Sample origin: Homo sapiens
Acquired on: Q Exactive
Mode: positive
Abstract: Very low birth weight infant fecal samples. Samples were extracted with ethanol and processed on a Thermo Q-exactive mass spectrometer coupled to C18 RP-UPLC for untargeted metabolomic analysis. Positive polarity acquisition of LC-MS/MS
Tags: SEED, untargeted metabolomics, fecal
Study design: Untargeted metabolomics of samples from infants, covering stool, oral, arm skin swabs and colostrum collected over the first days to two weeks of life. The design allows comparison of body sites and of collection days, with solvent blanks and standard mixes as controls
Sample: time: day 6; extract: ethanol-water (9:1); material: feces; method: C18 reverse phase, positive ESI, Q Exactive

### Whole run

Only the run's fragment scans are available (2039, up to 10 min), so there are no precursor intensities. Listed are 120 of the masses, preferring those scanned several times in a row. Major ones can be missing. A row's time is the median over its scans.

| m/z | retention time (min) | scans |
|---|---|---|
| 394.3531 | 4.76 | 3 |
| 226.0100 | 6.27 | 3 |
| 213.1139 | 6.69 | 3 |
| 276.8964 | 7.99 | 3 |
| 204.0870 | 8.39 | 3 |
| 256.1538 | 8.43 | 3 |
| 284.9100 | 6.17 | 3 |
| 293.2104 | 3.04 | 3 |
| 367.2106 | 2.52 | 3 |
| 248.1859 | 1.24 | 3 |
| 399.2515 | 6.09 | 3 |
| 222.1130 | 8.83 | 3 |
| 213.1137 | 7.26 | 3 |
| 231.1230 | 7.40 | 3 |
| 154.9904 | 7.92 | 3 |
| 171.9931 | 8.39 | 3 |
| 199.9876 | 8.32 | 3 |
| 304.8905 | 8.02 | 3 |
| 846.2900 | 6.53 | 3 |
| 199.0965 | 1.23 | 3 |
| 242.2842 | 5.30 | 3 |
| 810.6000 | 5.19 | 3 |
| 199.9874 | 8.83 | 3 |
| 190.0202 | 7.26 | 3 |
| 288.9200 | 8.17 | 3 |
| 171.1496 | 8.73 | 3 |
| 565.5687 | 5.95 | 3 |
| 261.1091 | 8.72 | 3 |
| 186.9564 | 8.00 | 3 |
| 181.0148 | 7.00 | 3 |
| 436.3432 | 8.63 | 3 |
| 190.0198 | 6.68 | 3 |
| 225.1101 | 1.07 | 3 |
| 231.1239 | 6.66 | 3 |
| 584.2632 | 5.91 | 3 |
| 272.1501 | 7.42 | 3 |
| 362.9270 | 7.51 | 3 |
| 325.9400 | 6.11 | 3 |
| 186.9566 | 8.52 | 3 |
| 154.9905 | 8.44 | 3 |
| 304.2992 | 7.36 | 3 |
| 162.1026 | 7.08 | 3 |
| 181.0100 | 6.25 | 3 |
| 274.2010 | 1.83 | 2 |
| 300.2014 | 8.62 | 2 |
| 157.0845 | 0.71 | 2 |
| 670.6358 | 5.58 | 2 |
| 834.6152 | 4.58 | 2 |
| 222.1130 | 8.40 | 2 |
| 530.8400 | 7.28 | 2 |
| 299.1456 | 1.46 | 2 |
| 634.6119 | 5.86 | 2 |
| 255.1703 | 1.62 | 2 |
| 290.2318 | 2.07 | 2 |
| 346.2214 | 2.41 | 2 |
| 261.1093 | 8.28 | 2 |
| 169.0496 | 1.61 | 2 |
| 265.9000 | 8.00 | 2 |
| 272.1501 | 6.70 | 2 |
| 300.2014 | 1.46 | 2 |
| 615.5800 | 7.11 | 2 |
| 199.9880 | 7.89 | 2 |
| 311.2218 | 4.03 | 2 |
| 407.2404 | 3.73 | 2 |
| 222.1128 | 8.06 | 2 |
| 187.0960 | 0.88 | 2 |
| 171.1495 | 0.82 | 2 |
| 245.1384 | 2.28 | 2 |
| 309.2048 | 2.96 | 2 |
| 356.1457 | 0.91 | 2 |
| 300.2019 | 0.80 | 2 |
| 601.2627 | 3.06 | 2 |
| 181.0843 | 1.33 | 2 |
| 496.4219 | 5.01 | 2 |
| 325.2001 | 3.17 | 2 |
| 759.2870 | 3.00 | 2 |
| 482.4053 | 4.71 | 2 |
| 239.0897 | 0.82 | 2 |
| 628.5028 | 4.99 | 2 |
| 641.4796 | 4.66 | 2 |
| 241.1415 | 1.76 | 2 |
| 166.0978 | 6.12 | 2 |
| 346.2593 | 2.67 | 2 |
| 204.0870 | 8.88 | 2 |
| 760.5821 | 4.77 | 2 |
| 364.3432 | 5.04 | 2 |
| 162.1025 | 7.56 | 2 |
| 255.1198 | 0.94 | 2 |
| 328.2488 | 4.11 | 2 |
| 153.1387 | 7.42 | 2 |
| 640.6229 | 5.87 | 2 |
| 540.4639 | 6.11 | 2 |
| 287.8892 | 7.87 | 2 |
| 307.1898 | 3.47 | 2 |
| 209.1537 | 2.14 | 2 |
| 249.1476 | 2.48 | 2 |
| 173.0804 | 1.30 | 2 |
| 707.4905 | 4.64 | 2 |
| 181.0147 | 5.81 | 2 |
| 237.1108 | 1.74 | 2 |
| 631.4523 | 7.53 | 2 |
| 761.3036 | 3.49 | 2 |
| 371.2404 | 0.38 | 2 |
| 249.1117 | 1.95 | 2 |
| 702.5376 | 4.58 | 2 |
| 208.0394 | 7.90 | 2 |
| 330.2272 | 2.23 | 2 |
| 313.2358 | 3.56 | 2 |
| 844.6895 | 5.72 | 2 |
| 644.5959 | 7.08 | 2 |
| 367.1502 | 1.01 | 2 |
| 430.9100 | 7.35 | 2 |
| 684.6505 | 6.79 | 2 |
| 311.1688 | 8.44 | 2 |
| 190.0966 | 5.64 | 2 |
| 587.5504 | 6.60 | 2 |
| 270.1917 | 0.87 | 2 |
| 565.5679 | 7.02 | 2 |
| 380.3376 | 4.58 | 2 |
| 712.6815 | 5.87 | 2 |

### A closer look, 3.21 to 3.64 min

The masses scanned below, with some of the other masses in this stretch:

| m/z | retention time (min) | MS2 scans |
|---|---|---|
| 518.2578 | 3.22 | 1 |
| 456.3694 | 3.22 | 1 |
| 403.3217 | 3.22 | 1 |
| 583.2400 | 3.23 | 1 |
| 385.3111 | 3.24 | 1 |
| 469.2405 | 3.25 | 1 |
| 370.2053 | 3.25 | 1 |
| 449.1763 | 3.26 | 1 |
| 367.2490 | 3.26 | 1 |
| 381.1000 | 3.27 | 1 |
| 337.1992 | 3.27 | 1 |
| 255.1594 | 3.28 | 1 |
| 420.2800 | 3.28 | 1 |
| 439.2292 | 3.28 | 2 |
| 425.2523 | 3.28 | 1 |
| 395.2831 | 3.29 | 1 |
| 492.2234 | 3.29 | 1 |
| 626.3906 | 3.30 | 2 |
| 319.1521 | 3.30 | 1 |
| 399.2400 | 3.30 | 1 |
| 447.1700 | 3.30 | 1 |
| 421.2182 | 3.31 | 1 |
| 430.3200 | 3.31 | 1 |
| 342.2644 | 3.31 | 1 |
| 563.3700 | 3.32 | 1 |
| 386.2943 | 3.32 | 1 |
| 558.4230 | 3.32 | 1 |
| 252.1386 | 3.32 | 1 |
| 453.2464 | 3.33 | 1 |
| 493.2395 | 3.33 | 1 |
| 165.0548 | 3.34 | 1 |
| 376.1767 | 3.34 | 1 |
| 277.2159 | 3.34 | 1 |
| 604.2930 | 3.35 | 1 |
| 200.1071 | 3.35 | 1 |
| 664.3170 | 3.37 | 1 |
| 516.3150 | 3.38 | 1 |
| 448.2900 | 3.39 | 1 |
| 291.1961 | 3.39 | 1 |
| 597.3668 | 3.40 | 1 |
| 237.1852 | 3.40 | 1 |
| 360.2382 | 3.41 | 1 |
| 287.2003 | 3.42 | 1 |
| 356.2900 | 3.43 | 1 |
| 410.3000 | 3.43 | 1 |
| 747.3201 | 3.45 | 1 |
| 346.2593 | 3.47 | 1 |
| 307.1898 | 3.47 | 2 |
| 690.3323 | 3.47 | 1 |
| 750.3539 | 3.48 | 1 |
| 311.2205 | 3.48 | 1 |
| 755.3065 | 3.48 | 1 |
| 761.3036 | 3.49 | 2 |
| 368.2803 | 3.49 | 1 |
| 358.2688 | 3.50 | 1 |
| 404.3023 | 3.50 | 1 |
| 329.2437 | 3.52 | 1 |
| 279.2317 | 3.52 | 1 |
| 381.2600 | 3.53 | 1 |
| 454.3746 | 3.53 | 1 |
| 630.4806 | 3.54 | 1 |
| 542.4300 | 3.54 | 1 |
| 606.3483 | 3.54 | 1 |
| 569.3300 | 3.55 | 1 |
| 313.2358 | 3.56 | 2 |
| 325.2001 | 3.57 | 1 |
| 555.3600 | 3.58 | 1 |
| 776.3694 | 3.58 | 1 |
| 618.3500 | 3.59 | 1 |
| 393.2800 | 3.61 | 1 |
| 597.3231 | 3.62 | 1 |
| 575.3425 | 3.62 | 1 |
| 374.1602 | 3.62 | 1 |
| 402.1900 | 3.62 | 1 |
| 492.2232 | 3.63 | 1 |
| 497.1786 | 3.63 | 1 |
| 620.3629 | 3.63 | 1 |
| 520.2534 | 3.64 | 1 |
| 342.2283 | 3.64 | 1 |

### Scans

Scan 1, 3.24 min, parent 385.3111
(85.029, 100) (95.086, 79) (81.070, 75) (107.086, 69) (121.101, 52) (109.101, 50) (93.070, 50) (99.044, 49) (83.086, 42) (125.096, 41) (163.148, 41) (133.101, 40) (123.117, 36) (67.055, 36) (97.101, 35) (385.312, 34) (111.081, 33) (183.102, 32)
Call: Best ion formula, uncertain: C26H41O2+.
Peak assignments:
385.312 C26H41O2+ (precursor)
163.148 C12H19+
133.101 C10H13+
125.096 C8H13O+
123.117 C9H15+
121.101 C9H13+
111.081 C7H11O+
109.101 C8H13+
107.086 C8H11+
99.044 C5H7O2+
97.101 C7H13+
95.086 C7H11+
93.070 C7H9+
85.029 C4H5O2+
83.086 C6H11+
81.070 C6H9+
67.055 C5H7+

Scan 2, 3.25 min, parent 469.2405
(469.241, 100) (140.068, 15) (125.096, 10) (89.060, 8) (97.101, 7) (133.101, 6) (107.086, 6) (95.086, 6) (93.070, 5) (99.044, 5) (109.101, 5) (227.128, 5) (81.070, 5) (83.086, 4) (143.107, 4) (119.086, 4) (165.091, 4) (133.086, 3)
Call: Best ion formula, uncertain: C22H38NaO9+.
Peak assignments:
469.241 C22H38NaO9+ (precursor)
227.128 C12H19O4+
165.091 C10H13O2+
143.107 C8H15O2+
133.101 C10H13+
133.086 C6H13O3+
125.096 C8H13O+
119.086 C9H11+
109.101 C8H13+
107.086 C8H11+
99.044 C5H7O2+
97.101 C7H13+
95.086 C7H11+
93.070 C7H9+
89.060 C4H9O2+
83.086 C6H11+
81.070 C6H9+

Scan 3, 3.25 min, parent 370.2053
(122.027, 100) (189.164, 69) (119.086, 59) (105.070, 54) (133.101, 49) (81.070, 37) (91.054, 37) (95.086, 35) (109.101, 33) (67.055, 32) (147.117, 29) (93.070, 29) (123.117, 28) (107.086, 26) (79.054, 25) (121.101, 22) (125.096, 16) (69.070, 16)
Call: C19H32NO4S+; most likely C19H31NO4S as [M+H]+. No structure assigned.
Candidates for C19H31NO4S [M+H]+, with the chance of each:
CCCCCCCC=CC=CC=CC(CC(=O)O)SCC(N)C(=O)O (in silico): 14%
not listed: 86%
Peak assignments:
189.164 C14H21+
147.117 C11H15+
133.101 C10H13+
125.096 C8H13O+
123.117 C9H15+
122.027 C3H8NO2S+
121.101 C9H13+
119.086 C9H11+
109.101 C8H13+
107.086 C8H11+
105.070 C8H9+
95.086 C7H11+
93.070 C7H9+
91.054 C7H7+
81.070 C6H9+
79.054 C6H7+
69.070 C5H9+
67.055 C5H7+

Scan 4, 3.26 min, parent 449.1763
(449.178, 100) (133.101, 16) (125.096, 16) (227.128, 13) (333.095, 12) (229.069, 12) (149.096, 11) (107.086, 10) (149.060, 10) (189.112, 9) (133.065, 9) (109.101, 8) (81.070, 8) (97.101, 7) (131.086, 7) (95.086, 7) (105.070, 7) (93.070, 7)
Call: Best ion formula, uncertain: C21H30NaO9+.
Peak assignments:
449.178 C21H30NaO9+ (precursor)
333.095 C15H18NaO7+
229.069 C8H14NaO6+
227.128 C12H19O4+
189.112 C9H17O4+
149.096 C10H13O+
149.060 C9H9O2+
133.101 C10H13+
133.065 C9H9O+
131.086 C10H11+
125.096 C8H13O+
109.101 C8H13+
107.086 C8H11+
105.070 C8H9+
97.101 C7H13+
95.086 C7H11+
93.070 C7H9+
81.070 C6H9+

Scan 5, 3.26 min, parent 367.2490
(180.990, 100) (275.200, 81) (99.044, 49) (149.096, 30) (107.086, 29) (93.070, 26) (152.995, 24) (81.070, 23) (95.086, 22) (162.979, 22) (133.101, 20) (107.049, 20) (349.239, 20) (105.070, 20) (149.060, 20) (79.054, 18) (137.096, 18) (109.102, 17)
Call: The ion is C21H35O5+.
Peak assignments:
349.239 C21H33O4+
275.200 C18H27O2+
149.096 C10H13O+
149.060 C9H9O2+
137.096 C9H13O+
133.101 C10H13+
109.102 C8H13+
107.086 C8H11+
107.049 C7H7O+
105.070 C8H9+
99.044 C5H7O2+
95.086 C7H11+
93.070 C7H9+
81.070 C6H9+
79.054 C6H7+

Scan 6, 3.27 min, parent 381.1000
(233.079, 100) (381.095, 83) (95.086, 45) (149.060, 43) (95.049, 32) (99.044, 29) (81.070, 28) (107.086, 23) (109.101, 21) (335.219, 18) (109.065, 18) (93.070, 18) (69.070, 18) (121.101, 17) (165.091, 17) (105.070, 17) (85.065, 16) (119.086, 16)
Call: Low-mass fragments fit 121.101 C9H13+, 119.086 C9H11+, 109.101 C8H13+, 107.086 C8H11+, 105.070 C8H9+, 95.086 C7H11+, 93.070 C7H9+, 81.070 C6H9+, 69.070 C5H9+. Formula candidates: C12H22NaO12+ 0.30.

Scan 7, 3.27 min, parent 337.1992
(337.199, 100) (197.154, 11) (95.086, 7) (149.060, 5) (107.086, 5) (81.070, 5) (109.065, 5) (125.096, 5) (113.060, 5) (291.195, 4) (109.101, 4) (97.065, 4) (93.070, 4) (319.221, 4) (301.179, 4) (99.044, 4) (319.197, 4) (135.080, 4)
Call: Mass differences fit 2 H2O to 301.179. Formula candidates: C19H29O5+ 0.58. Assuming C19H29O5+: assigned product ions: 301.179 C19H25O3+, 291.195 C18H27O3+, 197.154 C12H21O2+, 149.060 C9H9O2+, 135.080 C9H11O+, 125.096 C8H13O+, 113.060 C6H9O2+, 109.101 C8H13+, 109.065 C7H9O+, 107.086 C8H11+, 99.044 C5H7O2+, 97.065 C6H9O+, 95.086 C7H11+, 93.070 C7H9+, 81.070 C6H9+.

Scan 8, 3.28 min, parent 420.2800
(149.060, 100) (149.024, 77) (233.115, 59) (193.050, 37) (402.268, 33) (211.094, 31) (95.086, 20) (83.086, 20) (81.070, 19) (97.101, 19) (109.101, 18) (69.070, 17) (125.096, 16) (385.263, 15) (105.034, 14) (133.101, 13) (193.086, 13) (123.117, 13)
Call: C21H42NO5S+; most likely C21H41NO5S as [M+H]+. No structure assigned. A better scan would help confirm this.
Peak assignments:
402.268 C21H40NO4S+
193.086 C11H13O3+
149.060 C9H9O2+
149.024 C8H5O3+
133.101 C10H13+
125.096 C8H13O+
123.117 C9H15+
109.101 C8H13+
105.034 C7H5O+
97.101 C7H13+
95.086 C7H11+
83.086 C6H11+
81.070 C6H9+
69.070 C5H9+

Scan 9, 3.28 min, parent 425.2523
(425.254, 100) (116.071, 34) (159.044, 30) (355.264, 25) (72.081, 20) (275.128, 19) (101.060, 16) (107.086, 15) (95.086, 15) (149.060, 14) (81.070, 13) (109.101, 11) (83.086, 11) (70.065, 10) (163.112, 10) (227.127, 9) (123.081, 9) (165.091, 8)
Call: Low-mass fragments fit 116.071 C5H10NO2+, 109.101 C8H13+, 107.086 C8H11+, 95.086 C7H11+, 83.086 C6H11+, 81.070 C6H9+, 72.081 C4H10N+, 70.065 C4H8N+. Possible markers: 70.065 (proline immonium).

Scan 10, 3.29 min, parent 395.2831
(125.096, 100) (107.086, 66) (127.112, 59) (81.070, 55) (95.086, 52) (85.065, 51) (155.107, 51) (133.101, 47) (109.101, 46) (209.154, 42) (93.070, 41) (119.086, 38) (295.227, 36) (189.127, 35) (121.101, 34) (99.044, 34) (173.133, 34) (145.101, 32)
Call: Low-mass fragments fit 173.133 C13H17+, 145.101 C11H13+, 133.101 C10H13+, 121.101 C9H13+, 119.086 C9H11+, 109.101 C8H13+, 107.086 C8H11+, 95.086 C7H11+, 93.070 C7H9+, 81.070 C6H9+. Formula candidates: C20H43O5S+ 0.27.

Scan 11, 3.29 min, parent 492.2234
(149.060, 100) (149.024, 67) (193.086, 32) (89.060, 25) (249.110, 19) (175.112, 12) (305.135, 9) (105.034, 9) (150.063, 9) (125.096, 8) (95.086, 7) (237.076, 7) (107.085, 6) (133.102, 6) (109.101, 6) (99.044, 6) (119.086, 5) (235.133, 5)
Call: C25H34NO9+; most likely C25H30O9 as [M+NH4]+. No structure assigned.
Peak assignments:
237.076 C12H13O5+
235.133 C14H19O3+
193.086 C11H13O3+
175.112 C12H15O+
149.060 C9H9O2+
149.024 C8H5O3+
133.102 C10H13+
125.096 C8H13O+
119.086 C9H11+
109.101 C8H13+
107.085 C8H11+
105.034 C7H5O+
99.044 C5H7O2+
95.086 C7H11+
89.060 C4H9O2+

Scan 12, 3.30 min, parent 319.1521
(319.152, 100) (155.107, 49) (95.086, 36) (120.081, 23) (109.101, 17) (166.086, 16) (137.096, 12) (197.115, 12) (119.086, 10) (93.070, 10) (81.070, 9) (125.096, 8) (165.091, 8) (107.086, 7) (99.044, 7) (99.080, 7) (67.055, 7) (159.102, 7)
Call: Low-mass fragments fit 159.102 C8H15O3+, 120.081 C8H10N+, 119.086 C9H11+, 109.101 C8H13+, 107.086 C8H11+, 95.086 C7H11+, 93.070 C7H9+, 81.070 C6H9+, 67.055 C5H7+. Possible markers: 120.081 (phenylalanine immonium).

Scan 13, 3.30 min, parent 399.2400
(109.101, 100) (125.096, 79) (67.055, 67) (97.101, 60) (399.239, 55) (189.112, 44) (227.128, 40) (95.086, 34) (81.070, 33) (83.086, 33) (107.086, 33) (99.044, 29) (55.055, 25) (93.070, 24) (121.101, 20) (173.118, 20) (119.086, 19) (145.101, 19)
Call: Best ion formula, uncertain: C21H35O7+. A better scan would help confirm this.
Peak assignments:
399.239 C21H35O7+ (precursor)
227.128 C12H19O4+
189.112 C9H17O4+
173.118 C9H17O3+
145.101 C11H13+
125.096 C8H13O+
121.101 C9H13+
119.086 C9H11+
109.101 C8H13+
107.086 C8H11+
99.044 C5H7O2+
97.101 C7H13+
95.086 C7H11+
93.070 C7H9+
83.086 C6H11+
81.070 C6H9+
67.055 C5H7+
55.055 C4H7+

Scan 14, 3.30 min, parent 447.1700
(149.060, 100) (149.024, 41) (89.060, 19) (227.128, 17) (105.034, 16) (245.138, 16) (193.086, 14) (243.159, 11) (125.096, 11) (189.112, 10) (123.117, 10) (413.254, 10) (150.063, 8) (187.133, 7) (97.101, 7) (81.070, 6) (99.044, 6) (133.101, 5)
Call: Low-mass fragments fit 133.101 C10H13+, 123.117 C9H15+, 97.101 C7H13+, 89.060 C4H9O2+, 81.070 C6H9+. Possible markers: 89.060 (polyethylene glycol unit).

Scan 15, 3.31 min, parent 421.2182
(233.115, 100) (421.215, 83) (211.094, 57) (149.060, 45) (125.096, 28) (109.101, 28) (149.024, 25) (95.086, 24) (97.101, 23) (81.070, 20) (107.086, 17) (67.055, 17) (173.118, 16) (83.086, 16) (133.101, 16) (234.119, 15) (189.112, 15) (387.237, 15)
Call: Low-mass fragments fit 173.118 C9H17O3+, 133.101 C10H13+, 109.101 C8H13+, 107.086 C8H11+, 97.101 C7H13+, 95.086 C7H11+, 83.086 C6H11+, 81.070 C6H9+, 67.055 C5H7+.

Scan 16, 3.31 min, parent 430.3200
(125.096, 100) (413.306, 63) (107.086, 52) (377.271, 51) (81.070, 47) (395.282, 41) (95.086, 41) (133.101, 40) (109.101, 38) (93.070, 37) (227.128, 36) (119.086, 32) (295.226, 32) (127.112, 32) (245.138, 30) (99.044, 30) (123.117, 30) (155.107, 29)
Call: Mass differences fit H2O + NH3 to 395.282. Low-mass fragments fit 133.101 C10H13+, 123.117 C9H15+, 119.086 C9H11+, 109.101 C8H13+, 107.086 C8H11+, 95.086 C7H11+, 93.070 C7H9+, 81.070 C6H9+.

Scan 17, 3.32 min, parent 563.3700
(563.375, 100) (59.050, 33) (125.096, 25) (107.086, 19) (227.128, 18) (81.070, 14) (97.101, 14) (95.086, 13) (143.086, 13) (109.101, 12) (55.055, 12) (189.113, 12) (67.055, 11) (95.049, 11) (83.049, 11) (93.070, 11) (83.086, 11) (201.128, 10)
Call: Low-mass fragments fit 143.086 C11H11+, 109.101 C8H13+, 107.086 C8H11+, 97.101 C7H13+, 95.086 C7H11+, 93.070 C7H9+, 83.086 C6H11+, 81.070 C6H9+, 67.055 C5H7+, 59.050 C3H7O+, 55.055 C4H7+. Formula candidates: C29H56O8P+ 0.28; C31H51N2O7+ 0.26.

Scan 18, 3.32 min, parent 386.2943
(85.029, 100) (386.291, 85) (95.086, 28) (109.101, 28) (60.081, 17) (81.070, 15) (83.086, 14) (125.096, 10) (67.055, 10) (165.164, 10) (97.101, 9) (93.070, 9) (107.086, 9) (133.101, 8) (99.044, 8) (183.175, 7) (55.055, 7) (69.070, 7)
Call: Low-mass fragments fit 165.164 C12H21+, 133.101 C10H13+, 109.101 C8H13+, 107.086 C8H11+, 97.101 C7H13+, 95.086 C7H11+, 93.070 C7H9+, 85.029 C4H5O2+, 83.086 C6H11+, 81.070 C6H9+, 69.070 C5H9+, 67.055 C5H7+, 60.081 C3H10N+, 55.055 C4H7+. Possible markers: 85.029 (the acylcarnitine marker).

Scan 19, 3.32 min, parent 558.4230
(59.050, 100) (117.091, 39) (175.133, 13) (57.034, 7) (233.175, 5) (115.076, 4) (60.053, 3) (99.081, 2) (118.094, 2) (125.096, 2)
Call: [M+NH4]+ of C27H56O10, probably PPG (9), CC(O)COC(C)COC(C)COC(C)COC(C)COC(C)COC(C)COC(C)COC(C)CO.
Candidates for C27H56O10 [M+NH4]+, with the chance of each:
PPG (9), CC(O)COC(C)COC(C)COC(C)COC(C)COC(C)COC(C)COC(C)COC(C)CO: 89%
not listed: 11%
Peak assignments:
233.175 C12H25O4+
175.133 C9H19O3+
117.091 C6H13O2+
115.076 C6H11O2+
59.050 C3H7O+
57.034 C3H5O+

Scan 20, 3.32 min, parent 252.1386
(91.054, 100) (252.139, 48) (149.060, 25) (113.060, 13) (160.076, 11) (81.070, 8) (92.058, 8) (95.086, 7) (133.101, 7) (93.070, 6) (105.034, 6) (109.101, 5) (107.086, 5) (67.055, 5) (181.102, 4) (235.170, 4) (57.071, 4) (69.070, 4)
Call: Formula candidates: C17H18NO+ 0.61. The first would be C17H17NO as [M+H]+. Assuming C17H18NO+: assigned product ions: 181.102 C14H13+, 160.076 C10H10NO+, 133.101 C10H13+, 109.101 C8H13+, 107.086 C8H11+, 105.034 C7H5O+, 95.086 C7H11+, 93.070 C7H9+, 91.054 C7H7+, 81.070 C6H9+, 67.055 C5H7+, 57.071 C4H9+.

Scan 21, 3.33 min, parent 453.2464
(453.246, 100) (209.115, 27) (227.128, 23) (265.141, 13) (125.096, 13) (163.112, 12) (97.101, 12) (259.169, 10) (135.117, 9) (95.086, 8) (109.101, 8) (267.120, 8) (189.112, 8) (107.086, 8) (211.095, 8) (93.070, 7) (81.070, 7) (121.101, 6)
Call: Best ion formula, uncertain: C24H37O8+. This ion alone may not settle the call.
Peak assignments:
453.246 C24H37O8+ (precursor)
259.169 C17H23O2+
227.128 C12H19O4+
189.112 C9H17O4+
163.112 C11H15O+
135.117 C10H15+
125.096 C8H13O+
121.101 C9H13+
109.101 C8H13+
107.086 C8H11+
97.101 C7H13+
95.086 C7H11+
93.070 C7H9+
81.070 C6H9+

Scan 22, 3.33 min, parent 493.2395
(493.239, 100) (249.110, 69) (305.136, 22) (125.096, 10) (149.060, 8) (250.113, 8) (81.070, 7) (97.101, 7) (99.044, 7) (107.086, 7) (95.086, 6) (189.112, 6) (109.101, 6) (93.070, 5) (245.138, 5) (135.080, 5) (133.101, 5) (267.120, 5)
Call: C24H38NaO9+; most likely C24H38O9 as [M+Na]+. No structure assigned. A better scan would help confirm this.
Peak assignments:
493.239 C24H38NaO9+ (precursor)
305.136 C15H22NaO5+
267.120 C12H20NaO5+
249.110 C12H18NaO4+
245.138 C12H21O5+
189.112 C9H17O4+
149.060 C9H9O2+
135.080 C9H11O+
133.101 C10H13+
125.096 C8H13O+
109.101 C8H13+
107.086 C8H11+
99.044 C5H7O2+
97.101 C7H13+
95.086 C7H11+
93.070 C7H9+
81.070 C6H9+

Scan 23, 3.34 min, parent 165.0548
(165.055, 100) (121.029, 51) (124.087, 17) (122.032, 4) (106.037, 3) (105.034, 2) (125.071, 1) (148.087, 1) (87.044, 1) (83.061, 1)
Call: Best ion formula, uncertain: C9H9O3+.
Peak assignments:
165.055 C9H9O3+ (precursor)
121.029 C7H5O2+

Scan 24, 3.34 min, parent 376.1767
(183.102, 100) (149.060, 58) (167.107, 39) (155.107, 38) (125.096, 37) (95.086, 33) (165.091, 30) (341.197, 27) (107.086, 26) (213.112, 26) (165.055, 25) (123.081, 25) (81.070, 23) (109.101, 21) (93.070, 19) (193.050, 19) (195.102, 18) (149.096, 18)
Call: Best ion formula, uncertain: C20H26NO6+. A better scan would help confirm this.
Peak assignments:
213.112 C11H17O4+
195.102 C11H15O3+
193.050 C10H9O4+
183.102 C10H15O3+
167.107 C10H15O2+
165.091 C10H13O2+
165.055 C9H9O3+
155.107 C9H15O2+
149.096 C10H13O+
149.060 C9H9O2+
125.096 C8H13O+
123.081 C8H11O+
109.101 C8H13+
107.086 C8H11+
95.086 C7H11+
93.070 C7H9+
81.070 C6H9+

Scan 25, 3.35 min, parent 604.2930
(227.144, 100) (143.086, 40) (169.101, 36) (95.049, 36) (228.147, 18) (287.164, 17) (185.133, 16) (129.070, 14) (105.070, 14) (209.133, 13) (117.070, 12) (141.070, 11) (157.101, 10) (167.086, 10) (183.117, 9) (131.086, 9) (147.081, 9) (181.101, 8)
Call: Best ion formula, uncertain: C28H46NO13+. A better scan would help confirm this.
Peak assignments:
287.164 C18H23O3+
227.144 C16H19O+
209.133 C16H17+
185.133 C14H17+
183.117 C14H15+
181.101 C14H13+
169.101 C13H13+
167.086 C13H11+
157.101 C12H13+
147.081 C10H11O+
143.086 C11H11+
141.070 C11H9+
131.086 C10H11+
129.070 C10H9+
117.070 C9H9+
105.070 C8H9+
95.049 C6H7O+

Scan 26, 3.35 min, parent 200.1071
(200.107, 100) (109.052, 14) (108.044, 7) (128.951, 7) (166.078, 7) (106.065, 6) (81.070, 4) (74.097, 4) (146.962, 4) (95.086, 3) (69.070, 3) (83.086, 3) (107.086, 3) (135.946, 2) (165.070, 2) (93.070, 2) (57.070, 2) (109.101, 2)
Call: [M+H]+ of C13H13NO; a weak lead is p-(p-Toluidino)phenol, Cc1ccc(Nc2ccc(O)cc2)cc1 or something close to it.
Candidates for C13H13NO [M+H]+, with the chance of each:
p-(p-Toluidino)phenol, Cc1ccc(Nc2ccc(O)cc2)cc1: 34%
4-(3-methylanilino)phenol, Cc1cccc(Nc2ccc(O)cc2)c1: 4%
not listed: 62%
Peak assignments:
200.107 C13H14NO+ (precursor)
166.078 C13H10+•
165.070 C13H9+
109.052 C6H7NO+•
108.044 C6H6NO+
107.086 C8H11+
106.065 C7H8N+
95.086 C7H11+
93.070 C7H9+
81.070 C6H9+
69.070 C5H9+
57.070 C4H9+

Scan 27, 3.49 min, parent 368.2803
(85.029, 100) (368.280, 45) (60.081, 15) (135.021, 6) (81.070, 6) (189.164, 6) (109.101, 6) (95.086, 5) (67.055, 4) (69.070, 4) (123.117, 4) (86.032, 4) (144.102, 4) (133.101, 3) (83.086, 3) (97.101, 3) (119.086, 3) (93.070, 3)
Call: The ion is C21H38NO4+.
Peak assignments:
368.280 C21H38NO4+ (precursor)
189.164 C14H21+
123.117 C9H15+
109.101 C8H13+
95.086 C7H11+
85.029 C4H5O2+
81.070 C6H9+
69.070 C5H9+
67.055 C5H7+
60.081 C3H10N+

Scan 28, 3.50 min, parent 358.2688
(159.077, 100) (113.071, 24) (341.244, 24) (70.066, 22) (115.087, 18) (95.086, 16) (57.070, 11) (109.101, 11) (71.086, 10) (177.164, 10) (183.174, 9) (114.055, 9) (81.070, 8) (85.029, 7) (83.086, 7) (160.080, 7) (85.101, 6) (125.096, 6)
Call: Formula C18H35N3O4, ion [M+H]+. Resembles Citrulline-C12:0 (O=C(O)C(CCCNC(N)=O)NC(=O)CCCCCCCCCCC) but not peak for peak; possibly an isomer. The spectrum does not place double bonds or branches.
Peak assignments:
341.244 C18H33N2O4+
183.174 C12H23O+
159.077 C6H11N2O3+
125.096 C8H13O+
115.087 C5H11N2O+
114.055 C5H8NO2+
113.071 C5H9N2O+
109.101 C8H13+
95.086 C7H11+
85.101 C6H13+
83.086 C6H11+
81.070 C6H9+

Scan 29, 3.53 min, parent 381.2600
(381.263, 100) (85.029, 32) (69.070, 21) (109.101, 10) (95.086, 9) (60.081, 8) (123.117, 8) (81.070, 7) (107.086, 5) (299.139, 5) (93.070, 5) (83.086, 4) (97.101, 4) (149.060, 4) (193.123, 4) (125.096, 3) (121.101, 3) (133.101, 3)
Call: C20H38NaO5+; most likely C20H38O5 as [M+Na]+. No structure assigned. This ion alone may not settle the call.
Peak assignments:
381.263 C20H38NaO5+ (precursor)
193.123 C12H17O2+
149.060 C9H9O2+
133.101 C10H13+
125.096 C8H13O+
123.117 C9H15+
121.101 C9H13+
109.101 C8H13+
107.086 C8H11+
97.101 C7H13+
95.086 C7H11+
93.070 C7H9+
85.029 C4H5O2+
83.086 C6H11+
81.070 C6H9+
69.070 C5H9+

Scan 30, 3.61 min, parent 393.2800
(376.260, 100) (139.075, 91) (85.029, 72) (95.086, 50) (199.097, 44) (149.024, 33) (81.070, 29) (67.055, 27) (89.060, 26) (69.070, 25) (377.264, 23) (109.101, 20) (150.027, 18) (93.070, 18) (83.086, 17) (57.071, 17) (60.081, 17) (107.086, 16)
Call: Low-mass fragments fit 109.101 C8H13+, 107.086 C8H11+, 95.086 C7H11+, 93.070 C7H9+, 89.060 C4H9O2+, 85.029 C4H5O2+, 83.086 C6H11+, 81.070 C6H9+, 69.070 C5H9+, 67.055 C5H7+, 60.081 C3H10N+, 57.071 C4H9+. Possible markers: 89.060 (polyethylene glycol unit), 85.029 (the acylcarnitine marker).

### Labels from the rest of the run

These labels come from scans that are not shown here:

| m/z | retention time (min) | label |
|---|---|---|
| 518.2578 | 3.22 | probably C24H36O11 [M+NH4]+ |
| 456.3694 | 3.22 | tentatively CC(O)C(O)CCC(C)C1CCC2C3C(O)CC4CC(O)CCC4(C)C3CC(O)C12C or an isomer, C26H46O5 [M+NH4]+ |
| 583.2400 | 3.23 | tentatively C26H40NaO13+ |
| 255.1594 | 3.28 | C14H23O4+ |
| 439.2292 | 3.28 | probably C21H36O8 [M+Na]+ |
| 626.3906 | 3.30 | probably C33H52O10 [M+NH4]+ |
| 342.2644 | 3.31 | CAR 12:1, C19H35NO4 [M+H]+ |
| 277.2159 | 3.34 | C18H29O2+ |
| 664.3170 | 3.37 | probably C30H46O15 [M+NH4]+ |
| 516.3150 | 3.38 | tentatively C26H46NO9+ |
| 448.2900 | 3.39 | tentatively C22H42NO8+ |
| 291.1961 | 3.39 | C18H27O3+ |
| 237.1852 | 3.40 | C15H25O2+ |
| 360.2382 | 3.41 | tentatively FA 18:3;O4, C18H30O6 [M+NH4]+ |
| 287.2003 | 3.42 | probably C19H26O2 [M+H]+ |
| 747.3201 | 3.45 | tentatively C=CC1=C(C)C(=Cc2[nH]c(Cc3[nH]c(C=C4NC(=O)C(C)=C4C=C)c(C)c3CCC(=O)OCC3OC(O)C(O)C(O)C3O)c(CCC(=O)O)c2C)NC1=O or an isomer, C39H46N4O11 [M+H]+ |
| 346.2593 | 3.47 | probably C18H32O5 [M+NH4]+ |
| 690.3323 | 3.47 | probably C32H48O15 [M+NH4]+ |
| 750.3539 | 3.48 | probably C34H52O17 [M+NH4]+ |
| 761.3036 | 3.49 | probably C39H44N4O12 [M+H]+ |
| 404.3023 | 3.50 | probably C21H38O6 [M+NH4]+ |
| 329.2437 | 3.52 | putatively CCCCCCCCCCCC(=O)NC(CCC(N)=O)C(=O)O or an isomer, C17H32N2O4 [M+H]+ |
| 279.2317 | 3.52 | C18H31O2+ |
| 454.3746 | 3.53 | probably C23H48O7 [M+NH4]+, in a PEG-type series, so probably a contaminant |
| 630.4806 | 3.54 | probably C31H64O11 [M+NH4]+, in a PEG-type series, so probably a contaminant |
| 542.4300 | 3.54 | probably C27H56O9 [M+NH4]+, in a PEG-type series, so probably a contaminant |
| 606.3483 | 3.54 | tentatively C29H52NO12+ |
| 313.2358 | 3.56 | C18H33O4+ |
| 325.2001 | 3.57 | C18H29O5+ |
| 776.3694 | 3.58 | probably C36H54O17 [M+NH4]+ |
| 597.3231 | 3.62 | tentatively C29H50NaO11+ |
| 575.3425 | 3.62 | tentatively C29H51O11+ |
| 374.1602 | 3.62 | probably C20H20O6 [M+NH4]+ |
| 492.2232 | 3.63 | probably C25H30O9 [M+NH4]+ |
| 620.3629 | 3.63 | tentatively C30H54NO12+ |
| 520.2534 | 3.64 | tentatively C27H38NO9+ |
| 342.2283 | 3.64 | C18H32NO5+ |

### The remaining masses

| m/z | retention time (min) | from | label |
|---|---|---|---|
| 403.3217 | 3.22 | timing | probably [M+H-2H2O]+ of the molecule that gives 456.3694 (C26H46O5) |
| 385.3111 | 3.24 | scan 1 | tentatively C26H41O2+ |
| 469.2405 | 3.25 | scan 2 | tentatively C22H38NaO9+ |
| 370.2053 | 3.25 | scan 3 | probably C19H31NO4S [M+H]+ |
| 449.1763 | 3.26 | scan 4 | tentatively C21H30NaO9+ |
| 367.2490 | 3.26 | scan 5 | C21H35O5+ |
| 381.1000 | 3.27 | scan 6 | unknown |
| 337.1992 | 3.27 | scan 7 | unknown |
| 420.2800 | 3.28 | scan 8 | probably C21H41NO5S [M+H]+ |
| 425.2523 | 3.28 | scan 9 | unknown |
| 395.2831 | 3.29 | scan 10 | unknown |
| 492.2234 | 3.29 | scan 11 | probably C25H30O9 [M+NH4]+ |
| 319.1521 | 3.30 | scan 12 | unknown |
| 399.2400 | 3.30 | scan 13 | tentatively C21H35O7+ |
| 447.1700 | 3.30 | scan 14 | unknown |
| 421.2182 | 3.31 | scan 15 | unknown |
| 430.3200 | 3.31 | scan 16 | unknown |
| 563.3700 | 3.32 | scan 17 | unknown |
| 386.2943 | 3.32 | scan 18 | unknown |
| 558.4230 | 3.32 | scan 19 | likely PPG (9), C27H56O10 [M+NH4]+, usually a lab contaminant |
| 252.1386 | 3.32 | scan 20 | unknown |
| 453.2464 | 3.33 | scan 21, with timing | probably [M+H-H2O]+ of the molecule that gives 493.2395 (C24H38O9) |
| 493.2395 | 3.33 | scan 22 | probably C24H38O9 [M+Na]+ |
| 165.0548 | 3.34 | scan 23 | tentatively C9H9O3+ |
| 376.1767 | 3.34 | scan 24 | tentatively C20H26NO6+ |
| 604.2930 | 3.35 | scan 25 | tentatively C28H46NO13+ |
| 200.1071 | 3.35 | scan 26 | tentatively p-(p-Toluidino)phenol or an isomer, C13H13NO [M+H]+ |
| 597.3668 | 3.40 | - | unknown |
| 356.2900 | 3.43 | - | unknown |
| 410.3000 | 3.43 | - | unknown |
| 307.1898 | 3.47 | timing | probably [M+H-2H2O]+ of the molecule that gives 360.2382 (tentatively FA 18:3;O4) |
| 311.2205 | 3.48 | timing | probably [M+H-H2O]+ of the molecule that gives 346.2593 (C18H32O5) |
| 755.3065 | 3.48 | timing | probably [M+Na]+ of the molecule that gives 750.3539 (C34H52O17) |
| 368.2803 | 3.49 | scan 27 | C21H38NO4+ |
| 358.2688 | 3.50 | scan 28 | tentatively Citrulline-C12:0 or an isomer, C18H35N3O4 [M+H]+ |
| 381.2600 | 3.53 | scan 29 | probably C20H38O5 [M+Na]+ |
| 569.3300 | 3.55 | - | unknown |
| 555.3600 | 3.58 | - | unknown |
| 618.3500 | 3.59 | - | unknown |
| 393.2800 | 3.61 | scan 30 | unknown |
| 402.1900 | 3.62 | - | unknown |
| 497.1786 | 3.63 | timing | probably [M+Na]+ of the molecule that gives 492.2232 (C25H30O9) |

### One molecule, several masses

- At 3.22 min, 2 masses probably come from one molecule, tentatively CC(O)C(O)CCC(C)C1CCC2C3C(O)CC4CC(O)CCC4(C)C3CC(O)C12C or an isomer (C26H46O5): 456.3694 [M+NH4]+ and 403.3217 [M+H-2H2O]+.
- At 3.33 min, 2 masses probably come from one molecule, C24H38O9: 493.2395 [M+Na]+ and 453.2464 [M+H-H2O]+.
- At 3.41 min, 2 masses probably come from one molecule, tentatively FA 18:3;O4 (C18H30O6): 360.2382 [M+NH4]+ and 307.1898 [M+H-2H2O]+.
- At 3.47 min, 2 masses probably come from one molecule, C18H32O5: 346.2593 [M+NH4]+ and 311.2205 [M+H-H2O]+.
- At 3.48 min, 2 masses probably come from one molecule, C34H52O17: 750.3539 [M+NH4]+ and 755.3065 [M+Na]+.
- At 3.63 min, 2 masses probably come from one molecule, C25H30O9: 492.2232 [M+NH4]+ and 497.1786 [M+Na]+.